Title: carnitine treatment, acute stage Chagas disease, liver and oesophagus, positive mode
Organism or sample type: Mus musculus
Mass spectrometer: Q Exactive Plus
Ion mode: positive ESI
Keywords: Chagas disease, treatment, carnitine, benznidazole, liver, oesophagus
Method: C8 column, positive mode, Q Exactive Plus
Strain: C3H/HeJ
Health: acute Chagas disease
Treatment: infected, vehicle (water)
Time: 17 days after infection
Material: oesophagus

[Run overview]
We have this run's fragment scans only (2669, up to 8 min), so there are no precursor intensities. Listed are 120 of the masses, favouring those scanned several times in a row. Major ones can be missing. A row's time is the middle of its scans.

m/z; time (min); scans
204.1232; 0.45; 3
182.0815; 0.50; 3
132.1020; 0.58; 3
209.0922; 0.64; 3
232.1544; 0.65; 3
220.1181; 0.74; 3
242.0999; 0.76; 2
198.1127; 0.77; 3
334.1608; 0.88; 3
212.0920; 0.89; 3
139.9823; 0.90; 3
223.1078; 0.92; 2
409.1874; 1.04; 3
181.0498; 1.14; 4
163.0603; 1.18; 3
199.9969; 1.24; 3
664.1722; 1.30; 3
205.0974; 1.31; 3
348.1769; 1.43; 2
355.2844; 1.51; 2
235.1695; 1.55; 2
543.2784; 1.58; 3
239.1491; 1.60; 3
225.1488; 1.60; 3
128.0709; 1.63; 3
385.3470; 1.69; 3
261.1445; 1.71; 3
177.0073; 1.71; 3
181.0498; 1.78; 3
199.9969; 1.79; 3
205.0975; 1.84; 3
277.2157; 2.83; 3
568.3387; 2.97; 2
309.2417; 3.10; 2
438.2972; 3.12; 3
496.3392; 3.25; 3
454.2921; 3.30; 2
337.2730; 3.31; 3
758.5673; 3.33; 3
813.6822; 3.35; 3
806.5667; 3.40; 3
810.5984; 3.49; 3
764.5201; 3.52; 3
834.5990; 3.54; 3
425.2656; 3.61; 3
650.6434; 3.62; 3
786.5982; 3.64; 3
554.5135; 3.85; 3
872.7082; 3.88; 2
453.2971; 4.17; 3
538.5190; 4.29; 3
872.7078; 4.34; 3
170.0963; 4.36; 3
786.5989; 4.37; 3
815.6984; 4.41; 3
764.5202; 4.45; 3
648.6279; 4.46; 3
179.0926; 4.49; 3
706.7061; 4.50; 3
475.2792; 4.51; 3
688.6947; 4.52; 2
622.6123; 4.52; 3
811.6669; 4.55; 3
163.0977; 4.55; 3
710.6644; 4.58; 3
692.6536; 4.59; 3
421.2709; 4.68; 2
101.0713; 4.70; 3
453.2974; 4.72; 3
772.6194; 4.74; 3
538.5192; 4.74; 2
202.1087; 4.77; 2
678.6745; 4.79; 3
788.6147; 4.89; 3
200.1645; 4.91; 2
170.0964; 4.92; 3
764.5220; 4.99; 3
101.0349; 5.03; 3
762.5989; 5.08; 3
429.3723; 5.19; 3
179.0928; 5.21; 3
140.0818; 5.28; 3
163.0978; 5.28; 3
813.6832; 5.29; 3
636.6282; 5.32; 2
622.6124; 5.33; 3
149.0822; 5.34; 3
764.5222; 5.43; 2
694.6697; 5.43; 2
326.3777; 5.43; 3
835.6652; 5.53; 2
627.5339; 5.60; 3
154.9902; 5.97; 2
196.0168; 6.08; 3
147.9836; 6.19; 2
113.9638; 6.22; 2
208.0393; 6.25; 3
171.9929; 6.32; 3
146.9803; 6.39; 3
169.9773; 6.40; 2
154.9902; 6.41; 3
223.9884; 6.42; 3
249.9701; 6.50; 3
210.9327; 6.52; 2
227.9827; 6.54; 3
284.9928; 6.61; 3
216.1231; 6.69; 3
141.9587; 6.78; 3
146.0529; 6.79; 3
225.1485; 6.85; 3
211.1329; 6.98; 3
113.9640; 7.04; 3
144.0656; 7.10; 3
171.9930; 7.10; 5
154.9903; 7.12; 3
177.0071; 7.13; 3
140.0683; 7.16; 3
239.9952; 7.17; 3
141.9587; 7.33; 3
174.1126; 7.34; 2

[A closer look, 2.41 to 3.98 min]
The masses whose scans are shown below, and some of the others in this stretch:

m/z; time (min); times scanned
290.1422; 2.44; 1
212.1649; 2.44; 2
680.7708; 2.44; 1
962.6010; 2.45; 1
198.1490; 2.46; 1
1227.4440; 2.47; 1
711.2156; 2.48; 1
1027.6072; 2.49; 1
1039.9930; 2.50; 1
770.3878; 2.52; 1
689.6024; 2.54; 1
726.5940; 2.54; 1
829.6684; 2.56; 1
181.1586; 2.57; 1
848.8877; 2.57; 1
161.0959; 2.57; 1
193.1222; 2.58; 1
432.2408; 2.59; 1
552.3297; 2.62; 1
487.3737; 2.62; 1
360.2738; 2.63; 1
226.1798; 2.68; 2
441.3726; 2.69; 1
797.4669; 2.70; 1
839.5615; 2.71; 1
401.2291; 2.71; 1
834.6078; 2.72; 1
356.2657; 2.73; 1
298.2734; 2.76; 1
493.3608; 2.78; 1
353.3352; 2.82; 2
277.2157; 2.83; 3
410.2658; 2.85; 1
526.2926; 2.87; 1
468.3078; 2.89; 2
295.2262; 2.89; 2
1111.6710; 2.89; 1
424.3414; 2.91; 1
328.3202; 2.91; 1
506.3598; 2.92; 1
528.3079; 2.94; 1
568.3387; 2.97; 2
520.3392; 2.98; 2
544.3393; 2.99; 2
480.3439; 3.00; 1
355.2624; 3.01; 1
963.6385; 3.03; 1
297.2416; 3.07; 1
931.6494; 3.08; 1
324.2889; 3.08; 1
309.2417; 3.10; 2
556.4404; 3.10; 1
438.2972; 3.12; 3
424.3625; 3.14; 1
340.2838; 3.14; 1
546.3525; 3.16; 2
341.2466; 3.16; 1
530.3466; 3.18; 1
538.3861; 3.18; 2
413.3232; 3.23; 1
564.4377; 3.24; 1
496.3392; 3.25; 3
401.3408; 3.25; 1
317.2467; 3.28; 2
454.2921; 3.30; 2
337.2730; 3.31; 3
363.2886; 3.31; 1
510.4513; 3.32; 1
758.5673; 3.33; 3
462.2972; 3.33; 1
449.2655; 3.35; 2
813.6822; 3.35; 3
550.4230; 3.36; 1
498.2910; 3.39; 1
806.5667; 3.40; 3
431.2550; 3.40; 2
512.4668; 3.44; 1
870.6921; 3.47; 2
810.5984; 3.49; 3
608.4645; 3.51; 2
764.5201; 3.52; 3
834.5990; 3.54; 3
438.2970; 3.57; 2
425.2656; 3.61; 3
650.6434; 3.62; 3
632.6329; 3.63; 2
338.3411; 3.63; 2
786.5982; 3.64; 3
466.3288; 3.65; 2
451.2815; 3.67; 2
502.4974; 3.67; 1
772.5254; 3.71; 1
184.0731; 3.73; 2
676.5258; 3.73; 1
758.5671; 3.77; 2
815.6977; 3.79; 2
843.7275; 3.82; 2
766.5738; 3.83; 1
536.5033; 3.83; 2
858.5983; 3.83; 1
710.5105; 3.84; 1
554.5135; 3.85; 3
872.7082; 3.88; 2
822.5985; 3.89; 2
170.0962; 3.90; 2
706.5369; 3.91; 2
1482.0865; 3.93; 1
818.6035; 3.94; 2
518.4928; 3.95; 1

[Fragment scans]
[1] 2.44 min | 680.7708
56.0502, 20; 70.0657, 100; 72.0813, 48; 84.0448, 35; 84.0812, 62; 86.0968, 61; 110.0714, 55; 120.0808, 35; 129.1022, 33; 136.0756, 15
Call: By mass alone: 120.0808 C8H10N+, 110.0714 C5H8N3+, 86.0968 C5H12N+, 84.0812 C5H10N+, 84.0448 C4H6NO+, 72.0813 C4H10N+, 70.0657 C4H8N+, 56.0502 C3H6N+. Commonly read as 120.0808 (phenylalanine immonium), 110.0714 (histidine immonium), 86.0968 (leucine or isoleucine immonium), though other structures fit.

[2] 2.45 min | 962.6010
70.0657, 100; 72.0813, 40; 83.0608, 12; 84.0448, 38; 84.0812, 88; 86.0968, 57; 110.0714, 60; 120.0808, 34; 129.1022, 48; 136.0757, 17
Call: By mass alone: 120.0808 C8H10N+, 110.0714 C5H8N3+, 86.0968 C5H12N+, 84.0812 C5H10N+, 84.0448 C4H6NO+, 83.0608 C4H7N2+, 72.0813 C4H10N+, 70.0657 C4H8N+. Commonly read as 120.0808 (phenylalanine immonium), 110.0714 (histidine immonium), 86.0968 (leucine or isoleucine immonium), though other structures fit.

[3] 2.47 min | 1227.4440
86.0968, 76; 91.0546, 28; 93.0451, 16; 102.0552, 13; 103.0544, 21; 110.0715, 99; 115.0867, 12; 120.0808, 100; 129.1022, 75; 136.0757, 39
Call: By mass alone: 120.0808 C8H10N+, 115.0867 C5H11N2O+, 110.0715 C5H8N3+, 103.0544 C8H7+, 102.0552 C4H8NO2+, 93.0451 C5H5N2+, 91.0546 C7H7+, 86.0968 C5H12N+. Commonly read as 120.0808 (phenylalanine immonium), 110.0715 (histidine immonium), 91.0546 (benzyl or tropylium), though other structures fit.

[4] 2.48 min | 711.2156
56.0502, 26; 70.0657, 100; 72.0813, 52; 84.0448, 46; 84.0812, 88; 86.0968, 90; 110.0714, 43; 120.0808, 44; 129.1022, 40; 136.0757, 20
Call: By mass alone: 120.0808 C8H10N+, 110.0714 C5H8N3+, 86.0968 C5H12N+, 84.0812 C5H10N+, 84.0448 C4H6NO+, 72.0813 C4H10N+, 70.0657 C4H8N+, 56.0502 C3H6N+. Commonly read as 120.0808 (phenylalanine immonium), 110.0714 (histidine immonium), 86.0968 (leucine or isoleucine immonium), though other structures fit. Formula candidates: C21H39N6O21+ 0.13.

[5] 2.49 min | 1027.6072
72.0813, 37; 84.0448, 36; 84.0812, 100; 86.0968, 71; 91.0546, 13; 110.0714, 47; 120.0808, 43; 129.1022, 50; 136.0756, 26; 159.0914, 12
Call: By mass alone: 159.0914 C10H11N2+, 120.0808 C8H10N+, 110.0714 C5H8N3+, 91.0546 C7H7+, 86.0968 C5H12N+, 84.0812 C5H10N+, 84.0448 C4H6NO+, 72.0813 C4H10N+. Commonly read as 120.0808 (phenylalanine immonium), 110.0714 (histidine immonium), 86.0968 (leucine or isoleucine immonium), though other structures fit.

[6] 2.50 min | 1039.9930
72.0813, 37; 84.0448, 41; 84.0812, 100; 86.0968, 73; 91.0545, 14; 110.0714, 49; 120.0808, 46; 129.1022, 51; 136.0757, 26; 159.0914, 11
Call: By mass alone: 159.0914 C10H11N2+, 120.0808 C8H10N+, 110.0714 C5H8N3+, 91.0545 C7H7+, 86.0968 C5H12N+, 84.0812 C5H10N+, 84.0448 C4H6NO+, 72.0813 C4H10N+. Commonly read as 120.0808 (phenylalanine immonium), 110.0714 (histidine immonium), 86.0968 (leucine or isoleucine immonium), though other structures fit.

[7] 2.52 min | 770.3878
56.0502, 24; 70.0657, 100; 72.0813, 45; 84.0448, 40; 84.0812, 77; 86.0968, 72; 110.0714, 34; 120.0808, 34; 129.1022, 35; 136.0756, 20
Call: By mass alone: 120.0808 C8H10N+, 110.0714 C5H8N3+, 86.0968 C5H12N+, 84.0812 C5H10N+, 84.0448 C4H6NO+, 72.0813 C4H10N+, 70.0657 C4H8N+, 56.0502 C3H6N+. Commonly read as 120.0808 (phenylalanine immonium), 110.0714 (histidine immonium), 86.0968 (leucine or isoleucine immonium), though other structures fit.

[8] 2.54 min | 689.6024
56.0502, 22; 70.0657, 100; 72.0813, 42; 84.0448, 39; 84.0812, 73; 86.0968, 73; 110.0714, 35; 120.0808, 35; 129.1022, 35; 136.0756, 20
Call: By mass alone: 120.0808 C8H10N+, 110.0714 C5H8N3+, 86.0968 C5H12N+, 84.0812 C5H10N+, 84.0448 C4H6NO+, 72.0813 C4H10N+, 70.0657 C4H8N+, 56.0502 C3H6N+. Commonly read as 120.0808 (phenylalanine immonium), 110.0714 (histidine immonium), 86.0968 (leucine or isoleucine immonium), though other structures fit. Formula candidates: C39H81N2O7+ 0.21.

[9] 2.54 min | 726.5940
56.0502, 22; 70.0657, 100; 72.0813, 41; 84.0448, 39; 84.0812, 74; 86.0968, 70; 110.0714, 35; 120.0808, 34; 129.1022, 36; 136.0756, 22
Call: By mass alone: 120.0808 C8H10N+, 110.0714 C5H8N3+, 86.0968 C5H12N+, 84.0812 C5H10N+, 84.0448 C4H6NO+, 72.0813 C4H10N+, 70.0657 C4H8N+, 56.0502 C3H6N+. Commonly read as 120.0808 (phenylalanine immonium), 110.0714 (histidine immonium), 86.0968 (leucine or isoleucine immonium), though other structures fit.

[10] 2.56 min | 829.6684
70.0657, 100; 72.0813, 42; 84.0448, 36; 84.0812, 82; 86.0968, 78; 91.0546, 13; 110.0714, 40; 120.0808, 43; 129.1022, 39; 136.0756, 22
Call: By mass alone: 120.0808 C8H10N+, 110.0714 C5H8N3+, 91.0546 C7H7+, 86.0968 C5H12N+, 84.0812 C5H10N+, 84.0448 C4H6NO+, 72.0813 C4H10N+, 70.0657 C4H8N+. Commonly read as 120.0808 (phenylalanine immonium), 110.0714 (histidine immonium), 86.0968 (leucine or isoleucine immonium), though other structures fit.

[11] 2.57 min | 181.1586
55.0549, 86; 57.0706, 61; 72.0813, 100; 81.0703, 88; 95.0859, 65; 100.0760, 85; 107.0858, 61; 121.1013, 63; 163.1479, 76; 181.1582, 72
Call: Losses from the precursor: H2O to 163.1479. By mass alone: 163.1479 C12H19+, 121.1013 C9H13+, 107.0858 C8H11+, 95.0859 C7H11+, 81.0703 C6H9+, 57.0706 C4H9+, 55.0549 C4H7+.

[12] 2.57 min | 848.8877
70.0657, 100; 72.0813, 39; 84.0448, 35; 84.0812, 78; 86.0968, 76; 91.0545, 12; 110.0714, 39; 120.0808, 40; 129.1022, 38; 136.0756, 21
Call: By mass alone: 120.0808 C8H10N+, 110.0714 C5H8N3+, 91.0545 C7H7+, 86.0968 C5H12N+, 84.0812 C5H10N+, 84.0448 C4H6NO+, 72.0813 C4H10N+, 70.0657 C4H8N+. Commonly read as 120.0808 (phenylalanine immonium), 110.0714 (histidine immonium), 86.0968 (leucine or isoleucine immonium), though other structures fit.

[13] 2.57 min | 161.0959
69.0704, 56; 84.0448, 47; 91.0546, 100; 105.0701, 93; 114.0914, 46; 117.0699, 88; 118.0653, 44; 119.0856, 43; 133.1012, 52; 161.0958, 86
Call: Losses from the precursor: CO to 133.1012, C2H2O to 119.0856. By mass alone: 133.1012 C10H13+, 119.0856 C9H11+, 118.0653 C8H8N+, 117.0699 C9H9+, 105.0701 C8H9+, 91.0546 C7H7+, 69.0704 C5H9+. Commonly read as 91.0546 (benzyl or tropylium), though other structures fit.

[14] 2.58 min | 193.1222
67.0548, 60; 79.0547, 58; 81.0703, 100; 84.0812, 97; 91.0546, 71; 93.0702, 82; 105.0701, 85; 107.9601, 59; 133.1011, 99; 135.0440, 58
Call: Losses from the precursor: C2H4O2 to 133.1011. By mass alone: 133.1011 C10H13+, 105.0701 C8H9+, 93.0702 C7H9+, 91.0546 C7H7+, 84.0812 C5H10N+, 81.0703 C6H9+, 79.0547 C6H7+, 67.0548 C5H7+. Commonly read as 91.0546 (benzyl or tropylium), 84.0812 (lysine or pipecolate immonium), though other structures fit.

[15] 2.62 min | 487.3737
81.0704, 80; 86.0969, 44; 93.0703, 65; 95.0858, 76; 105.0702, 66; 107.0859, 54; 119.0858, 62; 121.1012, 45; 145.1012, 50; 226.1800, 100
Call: Tentative composition C26H51N2O6+. This ion alone may not settle the call.
Annotated peaks:
81.0704: C6H9+
86.0969: C5H12N+
93.0703: C7H9+
95.0858: C7H11+
105.0702: C8H9+
107.0859: C8H11+
119.0858: C9H11+
121.1012: C9H13+
145.1012: C11H13+
226.1800: C13H24NO2+

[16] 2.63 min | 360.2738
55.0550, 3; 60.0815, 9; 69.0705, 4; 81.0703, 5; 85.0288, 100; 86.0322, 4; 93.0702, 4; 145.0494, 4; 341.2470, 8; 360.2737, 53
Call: acylcarnitine; CAR 12:0;O; C19H37NO5; [M+H]+. The places of the oxygens and of any double bond are not determined.
Annotated peaks:
60.0815: C3H10N+
69.0705: C5H9+
81.0703: C6H9+
85.0288: C4H5O2+
93.0702: C7H9+
145.0494: C6H9O4+
360.2737: C19H38NO5+ precursor

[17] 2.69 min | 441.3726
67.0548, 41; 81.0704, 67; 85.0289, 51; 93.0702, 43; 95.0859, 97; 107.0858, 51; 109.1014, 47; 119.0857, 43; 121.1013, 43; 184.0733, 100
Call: By mass alone: 121.1013 C9H13+, 119.0857 C9H11+, 109.1014 C8H13+, 107.0858 C8H11+, 95.0859 C7H11+, 93.0702 C7H9+, 85.0289 C4H5O2+, 81.0704 C6H9+, 67.0548 C5H7+.

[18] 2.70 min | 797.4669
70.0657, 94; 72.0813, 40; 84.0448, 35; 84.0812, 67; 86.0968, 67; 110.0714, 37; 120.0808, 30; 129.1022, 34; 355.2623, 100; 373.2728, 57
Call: By mass alone: 120.0808 C8H10N+, 110.0714 C5H8N3+, 86.0968 C5H12N+, 84.0812 C5H10N+, 84.0448 C4H6NO+, 72.0813 C4H10N+, 70.0657 C4H8N+. Commonly read as 120.0808 (phenylalanine immonium), 110.0714 (histidine immonium), 86.0968 (leucine or isoleucine immonium), though other structures fit.

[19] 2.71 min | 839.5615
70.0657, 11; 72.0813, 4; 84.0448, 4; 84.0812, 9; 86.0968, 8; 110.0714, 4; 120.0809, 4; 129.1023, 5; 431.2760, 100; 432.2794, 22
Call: By mass alone: 86.0968 C5H12N+, 84.0812 C5H10N+, 70.0657 C4H8N+.

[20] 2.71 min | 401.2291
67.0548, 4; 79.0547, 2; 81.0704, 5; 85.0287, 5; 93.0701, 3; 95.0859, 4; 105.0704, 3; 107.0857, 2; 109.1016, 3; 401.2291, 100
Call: By mass alone: 109.1016 C8H13+, 107.0857 C8H11+, 105.0704 C8H9+, 95.0859 C7H11+, 93.0701 C7H9+, 85.0287 C4H5O2+, 81.0704 C6H9+, 79.0547 C6H7+, 67.0548 C5H7+. Formula candidates: C19H33N2O7+ 0.31.

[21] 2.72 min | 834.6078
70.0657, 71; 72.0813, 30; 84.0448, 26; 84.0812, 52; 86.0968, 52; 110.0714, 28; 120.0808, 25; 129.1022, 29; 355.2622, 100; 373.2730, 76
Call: [2M+NH4]+ of C24H40O5; best candidate, uncertain: cholic acid, CC(CCC(=O)O)C1CCC2C3C(O)CC4CC(O)CCC4(C)C3CC(O)C12C. Likely class: Steroids and steroid derivatives. This ion alone may not settle the call.
Annotated peaks:
70.0657: C4H8N+
72.0813: C4H10N+
84.0448: C4H6NO+
84.0812: C5H10N+
86.0968: C5H12N+
120.0808: C8H10N+
355.2622: C24H35O2+
373.2730: C24H37O3+

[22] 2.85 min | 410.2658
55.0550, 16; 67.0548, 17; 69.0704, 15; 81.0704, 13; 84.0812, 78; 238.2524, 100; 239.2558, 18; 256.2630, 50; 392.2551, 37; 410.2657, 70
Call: Likely the lipid LPE O-14:1 (C19H40NO6P, [M+H]+).
Annotated peaks:
55.0550: C4H7+
67.0548: C5H7+
69.0704: C5H9+
81.0704: C6H9+
84.0812: C5H10N+
238.2524: C16H32N+
256.2630: C16H34NO+
392.2551: C19H39NO5P+ (loss of H2O)
410.2657: C19H41NO6P+ precursor

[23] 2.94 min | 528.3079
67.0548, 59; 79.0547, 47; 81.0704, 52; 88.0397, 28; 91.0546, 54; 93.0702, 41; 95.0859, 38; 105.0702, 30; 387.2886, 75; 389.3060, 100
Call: The ion is C27H47NO7P+. A better scan would help confirm this.
Annotated peaks:
67.0548: C5H7+
79.0547: C6H7+
81.0704: C6H9+
88.0397: C3H6NO2+
91.0546: C7H7+
93.0702: C7H9+
95.0859: C7H11+
105.0702: C8H9+
387.2886: C25H39O3+
389.3060: C25H41O3+

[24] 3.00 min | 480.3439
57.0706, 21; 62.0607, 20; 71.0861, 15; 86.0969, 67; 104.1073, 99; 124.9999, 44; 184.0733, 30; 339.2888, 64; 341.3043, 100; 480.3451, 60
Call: Likely the lipid LPC O-16:1 (C24H50NO6P, [M+H]+).
Annotated peaks:
57.0706: C4H9+
62.0607: C2H8NO+
71.0861: C5H11+
86.0969: C5H12N+
104.1073: C5H14NO+
124.9999: C2H6O4P+
184.0733: C5H15NO4P+
339.2888: C21H39O3+
341.3043: C21H41O3+
480.3451: C24H51NO6P+ precursor

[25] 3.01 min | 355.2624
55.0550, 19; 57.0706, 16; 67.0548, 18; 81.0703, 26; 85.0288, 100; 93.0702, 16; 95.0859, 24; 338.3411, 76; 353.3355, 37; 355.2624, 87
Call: Ion C24H35O2+, likely [M+H-2H2O]+ of C24H38O4; structure open.
Ranked candidates for C24H38O4 [M+H-2H2O]+:
0.44 Apocholic acid, CC(CCC(=O)O)C1CCC2=C3CCC4CC(O)CCC4(C)C3CC(O)C21C
0.06 7alpha,12alpha-Dihydroxy-5beta-chol-3-en-24-oic Acid, CC(CCC(=O)O)C1CCC2C3C(O)CC4C=CCCC4(C)C3CC(O)C12C
0.50 none of these
Annotated peaks:
55.0550: C4H7+
57.0706: C4H9+
67.0548: C5H7+
81.0703: C6H9+
85.0288: C4H5O2+
93.0702: C7H9+
95.0859: C7H11+
355.2624: C24H35O2+ precursor

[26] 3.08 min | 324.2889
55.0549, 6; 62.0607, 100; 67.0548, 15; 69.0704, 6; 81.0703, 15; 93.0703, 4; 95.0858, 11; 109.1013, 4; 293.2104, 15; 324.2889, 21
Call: A weak lead: NAE 18:2, C20H37NO2, [M+H]+.
Annotated peaks:
55.0549: C4H7+
62.0607: C2H8NO+
67.0548: C5H7+
69.0704: C5H9+
81.0703: C6H9+
93.0703: C7H9+
95.0858: C7H11+
109.1013: C8H13+
324.2889: C20H38NO2+ precursor

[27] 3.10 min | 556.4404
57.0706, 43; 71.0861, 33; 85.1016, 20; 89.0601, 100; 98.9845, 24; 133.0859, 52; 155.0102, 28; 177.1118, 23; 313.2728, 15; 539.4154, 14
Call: [M+NH4]+ of C28H58O9; a weak lead is Octaethylene glycol monododecyl ether, CCCCCCCCCCCCOCCOCCOCCOCCOCCOCCOCCOCCO or something close to it.
Ranked candidates for C28H58O9 [M+NH4]+:
0.43 Octaethylene glycol monododecyl ether, CCCCCCCCCCCCOCCOCCOCCOCCOCCOCCOCCOCCO
0.57 none of these
Annotated peaks:
57.0706: C4H9+
71.0861: C5H11+
85.1016: C6H13+
89.0601: C4H9O2+
133.0859: C6H13O3+
177.1118: C8H17O4+
539.4154: C28H59O9+ (loss of NH3)

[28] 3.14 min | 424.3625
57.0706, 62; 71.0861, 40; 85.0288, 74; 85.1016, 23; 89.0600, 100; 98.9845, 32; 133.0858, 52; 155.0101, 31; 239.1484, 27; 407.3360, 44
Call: [M+NH4]+ of C22H46O6; a weak lead is Laureth-5, CCCCCCCCCCCCOCCOCCOCCOCCOCCO or something close to it.
Annotated peaks:
57.0706: C4H9+
71.0861: C5H11+
85.0288: C4H5O2+
85.1016: C6H13+
239.1484: C10H23O6+
407.3360: C22H47O6+ (loss of NH3)

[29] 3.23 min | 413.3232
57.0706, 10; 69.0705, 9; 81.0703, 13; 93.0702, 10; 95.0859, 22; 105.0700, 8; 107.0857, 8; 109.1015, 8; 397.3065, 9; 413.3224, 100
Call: By mass alone: 109.1015 C8H13+, 107.0857 C8H11+, 105.0700 C8H9+, 95.0859 C7H11+, 93.0702 C7H9+, 81.0703 C6H9+, 69.0705 C5H9+, 57.0706 C4H9+.

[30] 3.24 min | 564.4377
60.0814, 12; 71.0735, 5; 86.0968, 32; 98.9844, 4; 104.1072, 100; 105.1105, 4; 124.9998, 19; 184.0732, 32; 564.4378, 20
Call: Ion C30H63NO6P+, likely [M+H]+ of C30H62NO6P; structure open.
Annotated peaks:
60.0814: C3H10N+
86.0968: C5H12N+
104.1072: C5H14NO+
124.9998: C2H6O4P+
184.0732: C5H15NO4P+
564.4378: C30H63NO6P+ precursor

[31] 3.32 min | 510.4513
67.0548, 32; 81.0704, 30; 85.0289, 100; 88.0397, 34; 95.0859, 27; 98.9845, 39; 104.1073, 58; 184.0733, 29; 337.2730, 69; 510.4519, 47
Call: Tentative composition C31H60NO4+. Likely class: Fatty Acyls. A better scan would help confirm this.
Annotated peaks:
67.0548: C5H7+
81.0704: C6H9+
85.0289: C4H5O2+
88.0397: C3H6NO2+
95.0859: C7H11+
104.1073: C5H14NO+
337.2730: C21H37O3+
510.4519: C31H60NO4+ precursor

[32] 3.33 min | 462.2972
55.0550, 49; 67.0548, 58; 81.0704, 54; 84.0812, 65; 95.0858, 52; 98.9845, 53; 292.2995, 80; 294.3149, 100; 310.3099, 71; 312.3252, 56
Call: A weak lead: LPE 18:1, C23H46NO7P, [M+H-H2O]+.
Annotated peaks:
55.0550: C4H7+
67.0548: C5H7+
81.0704: C6H9+
84.0812: C5H10N+
95.0858: C7H11+
98.9845: H4O4P+
292.2995: C20H38N+
294.3149: C20H40N+
310.3099: C20H40NO+
312.3252: C20H42NO+

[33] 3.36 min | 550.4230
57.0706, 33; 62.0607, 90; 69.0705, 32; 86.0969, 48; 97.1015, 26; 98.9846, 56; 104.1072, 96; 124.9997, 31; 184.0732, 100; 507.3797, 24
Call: A weak lead: LPE O-24:1, C29H60NO6P, [M+H]+.
Annotated peaks:
57.0706: C4H9+
62.0607: C2H8NO+
69.0705: C5H9+
86.0969: C5H12N+
97.1015: C7H13+
98.9846: H4O4P+
104.1072: C5H14NO+
124.9997: C2H6O4P+
184.0732: C5H15NO4P+
507.3797: C27H56O6P+ (loss of C2H5N)

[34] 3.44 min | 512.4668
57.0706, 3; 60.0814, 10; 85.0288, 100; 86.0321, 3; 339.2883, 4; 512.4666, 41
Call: Lipid: CAR 24:0 (C31H61NO4, [M+H]+). The spectrum gives chain length, not branching or attachment site.
Annotated peaks:
60.0814: C3H10N+
85.0288: C4H5O2+
512.4666: C31H62NO4+ precursor

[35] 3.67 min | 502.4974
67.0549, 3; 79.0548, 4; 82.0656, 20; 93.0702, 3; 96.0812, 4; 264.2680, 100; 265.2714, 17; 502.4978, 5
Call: Lipid Cer 34:1;O2 (C34H67NO3, [M+H-2H2O]+); chains and positions are not fixed.
Annotated peaks:
82.0656: C5H8N+
264.2680: C18H34N+
502.4978: C34H64NO+ precursor

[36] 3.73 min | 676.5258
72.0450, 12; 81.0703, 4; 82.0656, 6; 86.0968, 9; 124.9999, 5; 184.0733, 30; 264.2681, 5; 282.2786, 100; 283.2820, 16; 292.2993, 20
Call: Formula candidates: C37H75NO7P+ 0.80. If right, neutral C37H74NO7P, [M+H]+. If C37H75NO7P+: assigned ions: 292.2993 C20H38N+, 282.2786 C18H36NO+, 264.2681 C18H34N+, 184.0733 C5H15NO4P+, 124.9999 C2H6O4P+, 86.0968 C5H12N+, 82.0656 C5H8N+, 81.0703 C6H9+, 72.0450 C3H6NO+.

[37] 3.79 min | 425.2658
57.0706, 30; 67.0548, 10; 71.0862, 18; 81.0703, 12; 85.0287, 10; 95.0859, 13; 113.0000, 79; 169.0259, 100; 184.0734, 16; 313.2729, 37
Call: [M+H]+ of C20H41O7P; a weak lead is CCCCCCCCCCCCCCCC(=O)OCC(O)COP(=O)(O)OC or something close to it.
Annotated peaks:
57.0706: C4H9+
67.0548: C5H7+
71.0862: C5H11+
81.0703: C6H9+
85.0287: C4H5O2+
95.0859: C7H11+
113.0000: CH6O4P+
169.0259: C4H10O5P+
313.2729: C19H37O3+

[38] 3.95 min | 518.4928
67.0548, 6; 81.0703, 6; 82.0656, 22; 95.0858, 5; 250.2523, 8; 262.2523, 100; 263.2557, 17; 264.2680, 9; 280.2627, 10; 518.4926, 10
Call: A weak lead: Cer 34:2;O2, C34H65NO3, [M+H-H2O]+.
Annotated peaks:
67.0548: C5H7+
81.0703: C6H9+
82.0656: C5H8N+
95.0858: C7H11+
250.2523: C17H32N+
262.2523: C18H32N+
264.2680: C18H34N+
518.4926: C34H64NO2+ precursor

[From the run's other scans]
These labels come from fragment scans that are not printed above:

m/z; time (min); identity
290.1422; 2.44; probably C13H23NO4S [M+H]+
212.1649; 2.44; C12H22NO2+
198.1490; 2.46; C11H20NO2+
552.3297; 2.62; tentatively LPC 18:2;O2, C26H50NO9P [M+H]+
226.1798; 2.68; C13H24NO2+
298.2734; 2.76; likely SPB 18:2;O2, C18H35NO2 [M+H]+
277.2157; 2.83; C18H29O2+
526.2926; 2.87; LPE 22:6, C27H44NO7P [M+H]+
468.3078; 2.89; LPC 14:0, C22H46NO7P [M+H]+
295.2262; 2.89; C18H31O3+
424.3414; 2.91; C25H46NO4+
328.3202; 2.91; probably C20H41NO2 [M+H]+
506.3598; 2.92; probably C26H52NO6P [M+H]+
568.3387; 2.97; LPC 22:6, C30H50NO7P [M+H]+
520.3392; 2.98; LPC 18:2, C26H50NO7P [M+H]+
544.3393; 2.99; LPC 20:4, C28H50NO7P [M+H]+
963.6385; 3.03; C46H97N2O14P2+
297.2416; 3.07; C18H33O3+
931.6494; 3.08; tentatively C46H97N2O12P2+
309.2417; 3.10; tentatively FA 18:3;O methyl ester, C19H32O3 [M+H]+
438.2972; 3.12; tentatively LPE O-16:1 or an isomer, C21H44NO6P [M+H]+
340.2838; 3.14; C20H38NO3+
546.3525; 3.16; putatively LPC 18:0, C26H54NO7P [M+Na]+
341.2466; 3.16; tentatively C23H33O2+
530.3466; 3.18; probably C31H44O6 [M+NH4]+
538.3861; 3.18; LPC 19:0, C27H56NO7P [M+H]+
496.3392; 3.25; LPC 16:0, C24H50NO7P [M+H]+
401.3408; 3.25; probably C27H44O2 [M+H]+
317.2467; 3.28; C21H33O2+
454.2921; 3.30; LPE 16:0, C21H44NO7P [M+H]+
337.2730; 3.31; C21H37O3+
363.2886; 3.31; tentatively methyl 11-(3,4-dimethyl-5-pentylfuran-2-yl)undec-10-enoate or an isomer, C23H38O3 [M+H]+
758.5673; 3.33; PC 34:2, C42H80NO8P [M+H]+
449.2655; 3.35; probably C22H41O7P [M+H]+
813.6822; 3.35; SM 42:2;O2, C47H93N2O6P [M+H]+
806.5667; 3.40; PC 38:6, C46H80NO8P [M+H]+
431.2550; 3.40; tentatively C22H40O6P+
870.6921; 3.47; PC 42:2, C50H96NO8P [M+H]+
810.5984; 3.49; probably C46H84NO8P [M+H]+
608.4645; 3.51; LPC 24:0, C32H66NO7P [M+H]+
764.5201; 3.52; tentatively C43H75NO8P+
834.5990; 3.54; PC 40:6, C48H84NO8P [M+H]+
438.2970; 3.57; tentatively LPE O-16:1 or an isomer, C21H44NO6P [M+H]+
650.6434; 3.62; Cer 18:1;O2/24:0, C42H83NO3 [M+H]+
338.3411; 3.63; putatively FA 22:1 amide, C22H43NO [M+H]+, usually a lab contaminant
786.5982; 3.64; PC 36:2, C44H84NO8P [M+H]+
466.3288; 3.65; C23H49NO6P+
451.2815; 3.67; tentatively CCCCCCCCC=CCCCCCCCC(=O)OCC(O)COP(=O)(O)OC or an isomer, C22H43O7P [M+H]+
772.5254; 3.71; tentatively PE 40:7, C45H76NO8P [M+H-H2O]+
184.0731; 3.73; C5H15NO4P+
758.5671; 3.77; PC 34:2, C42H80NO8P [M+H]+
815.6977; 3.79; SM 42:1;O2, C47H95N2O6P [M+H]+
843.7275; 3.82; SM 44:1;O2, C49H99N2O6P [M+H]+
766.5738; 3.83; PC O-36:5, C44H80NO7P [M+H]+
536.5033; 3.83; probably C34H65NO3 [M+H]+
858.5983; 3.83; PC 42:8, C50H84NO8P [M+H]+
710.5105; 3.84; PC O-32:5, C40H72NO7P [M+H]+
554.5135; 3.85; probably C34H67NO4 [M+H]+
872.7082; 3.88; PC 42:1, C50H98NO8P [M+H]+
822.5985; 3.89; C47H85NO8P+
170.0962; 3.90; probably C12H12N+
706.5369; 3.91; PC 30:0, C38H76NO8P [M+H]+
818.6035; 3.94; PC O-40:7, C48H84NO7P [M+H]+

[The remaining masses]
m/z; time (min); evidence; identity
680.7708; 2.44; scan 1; not assigned
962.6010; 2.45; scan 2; not assigned
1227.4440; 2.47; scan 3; not assigned
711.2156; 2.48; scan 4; not assigned
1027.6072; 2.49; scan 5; not assigned
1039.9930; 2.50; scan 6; not assigned
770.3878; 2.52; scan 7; not assigned
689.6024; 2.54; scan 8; not assigned
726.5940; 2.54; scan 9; not assigned
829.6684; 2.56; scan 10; not assigned
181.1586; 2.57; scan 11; not assigned
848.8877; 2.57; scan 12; not assigned
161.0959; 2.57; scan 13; not assigned
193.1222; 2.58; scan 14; not assigned
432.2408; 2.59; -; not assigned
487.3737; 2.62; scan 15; tentatively C26H51N2O6+
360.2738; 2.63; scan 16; CAR 12:0;O, C19H37NO5 [M+H]+
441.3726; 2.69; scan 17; not assigned
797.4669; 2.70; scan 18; not assigned
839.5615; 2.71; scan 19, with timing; probably [2M+Na]+ of the molecule that gives 834.6078 (tentatively cholic acid)
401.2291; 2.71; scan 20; not assigned
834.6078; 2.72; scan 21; tentatively cholic acid, C24H40O5 [2M+NH4]+
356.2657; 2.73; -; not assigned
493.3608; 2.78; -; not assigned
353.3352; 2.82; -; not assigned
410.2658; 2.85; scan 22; likely LPE O-14:1, C19H40NO6P [M+H]+
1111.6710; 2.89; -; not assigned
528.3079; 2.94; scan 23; probably C27H47NO7P+
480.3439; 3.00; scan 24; likely LPC O-16:1, C24H50NO6P [M+H]+
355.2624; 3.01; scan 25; probably C24H38O4 [M+H-2H2O]+
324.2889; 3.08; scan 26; tentatively NAE 18:2, C20H37NO2 [M+H]+
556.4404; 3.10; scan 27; tentatively Octaethylene glycol monododecyl ether or an isomer, C28H58O9 [M+NH4]+, usually a lab contaminant
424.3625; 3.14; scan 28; tentatively Laureth-5 or an isomer, C22H46O6 [M+NH4]+, usually a lab contaminant
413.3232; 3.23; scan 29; not assigned
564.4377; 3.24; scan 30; probably C30H62NO6P [M+H]+
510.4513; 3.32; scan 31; tentatively C31H60NO4+
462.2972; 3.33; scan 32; tentatively LPE 18:1, C23H46NO7P [M+H-H2O]+
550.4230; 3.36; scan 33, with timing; tentatively LPE O-24:1, C29H60NO6P [M+H]+, though it may just be [M+K]+ of the molecule that gives 512.4668 (CAR 24:0)
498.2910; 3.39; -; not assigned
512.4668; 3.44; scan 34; CAR 24:0, C31H61NO4 [M+H]+
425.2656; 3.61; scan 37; tentatively CCCCCCCCCCCCCCCC(=O)OCC(O)COP(=O)(O)OC or an isomer, C20H41O7P [M+H]+
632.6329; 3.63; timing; probably [M+H-H2O]+ of the molecule that gives 650.6434 (Cer 18:1;O2/24:0)
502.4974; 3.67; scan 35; Cer 34:1;O2, C34H67NO3 [M+H-2H2O]+
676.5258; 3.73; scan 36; not assigned
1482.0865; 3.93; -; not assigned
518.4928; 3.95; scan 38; tentatively Cer 34:2;O2, C34H65NO3 [M+H-H2O]+

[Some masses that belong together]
- At 2.72 min, 2 masses probably come from one molecule, tentatively cholic acid (C24H40O5): 834.6078 [2M+NH4]+ and 839.5615 [2M+Na]+.
- At 3.62 min, 2 masses probably come from one molecule, Cer 18:1;O2/24:0 (C42H83NO3): 650.6434 [M+H]+ and 632.6329 [M+H-H2O]+.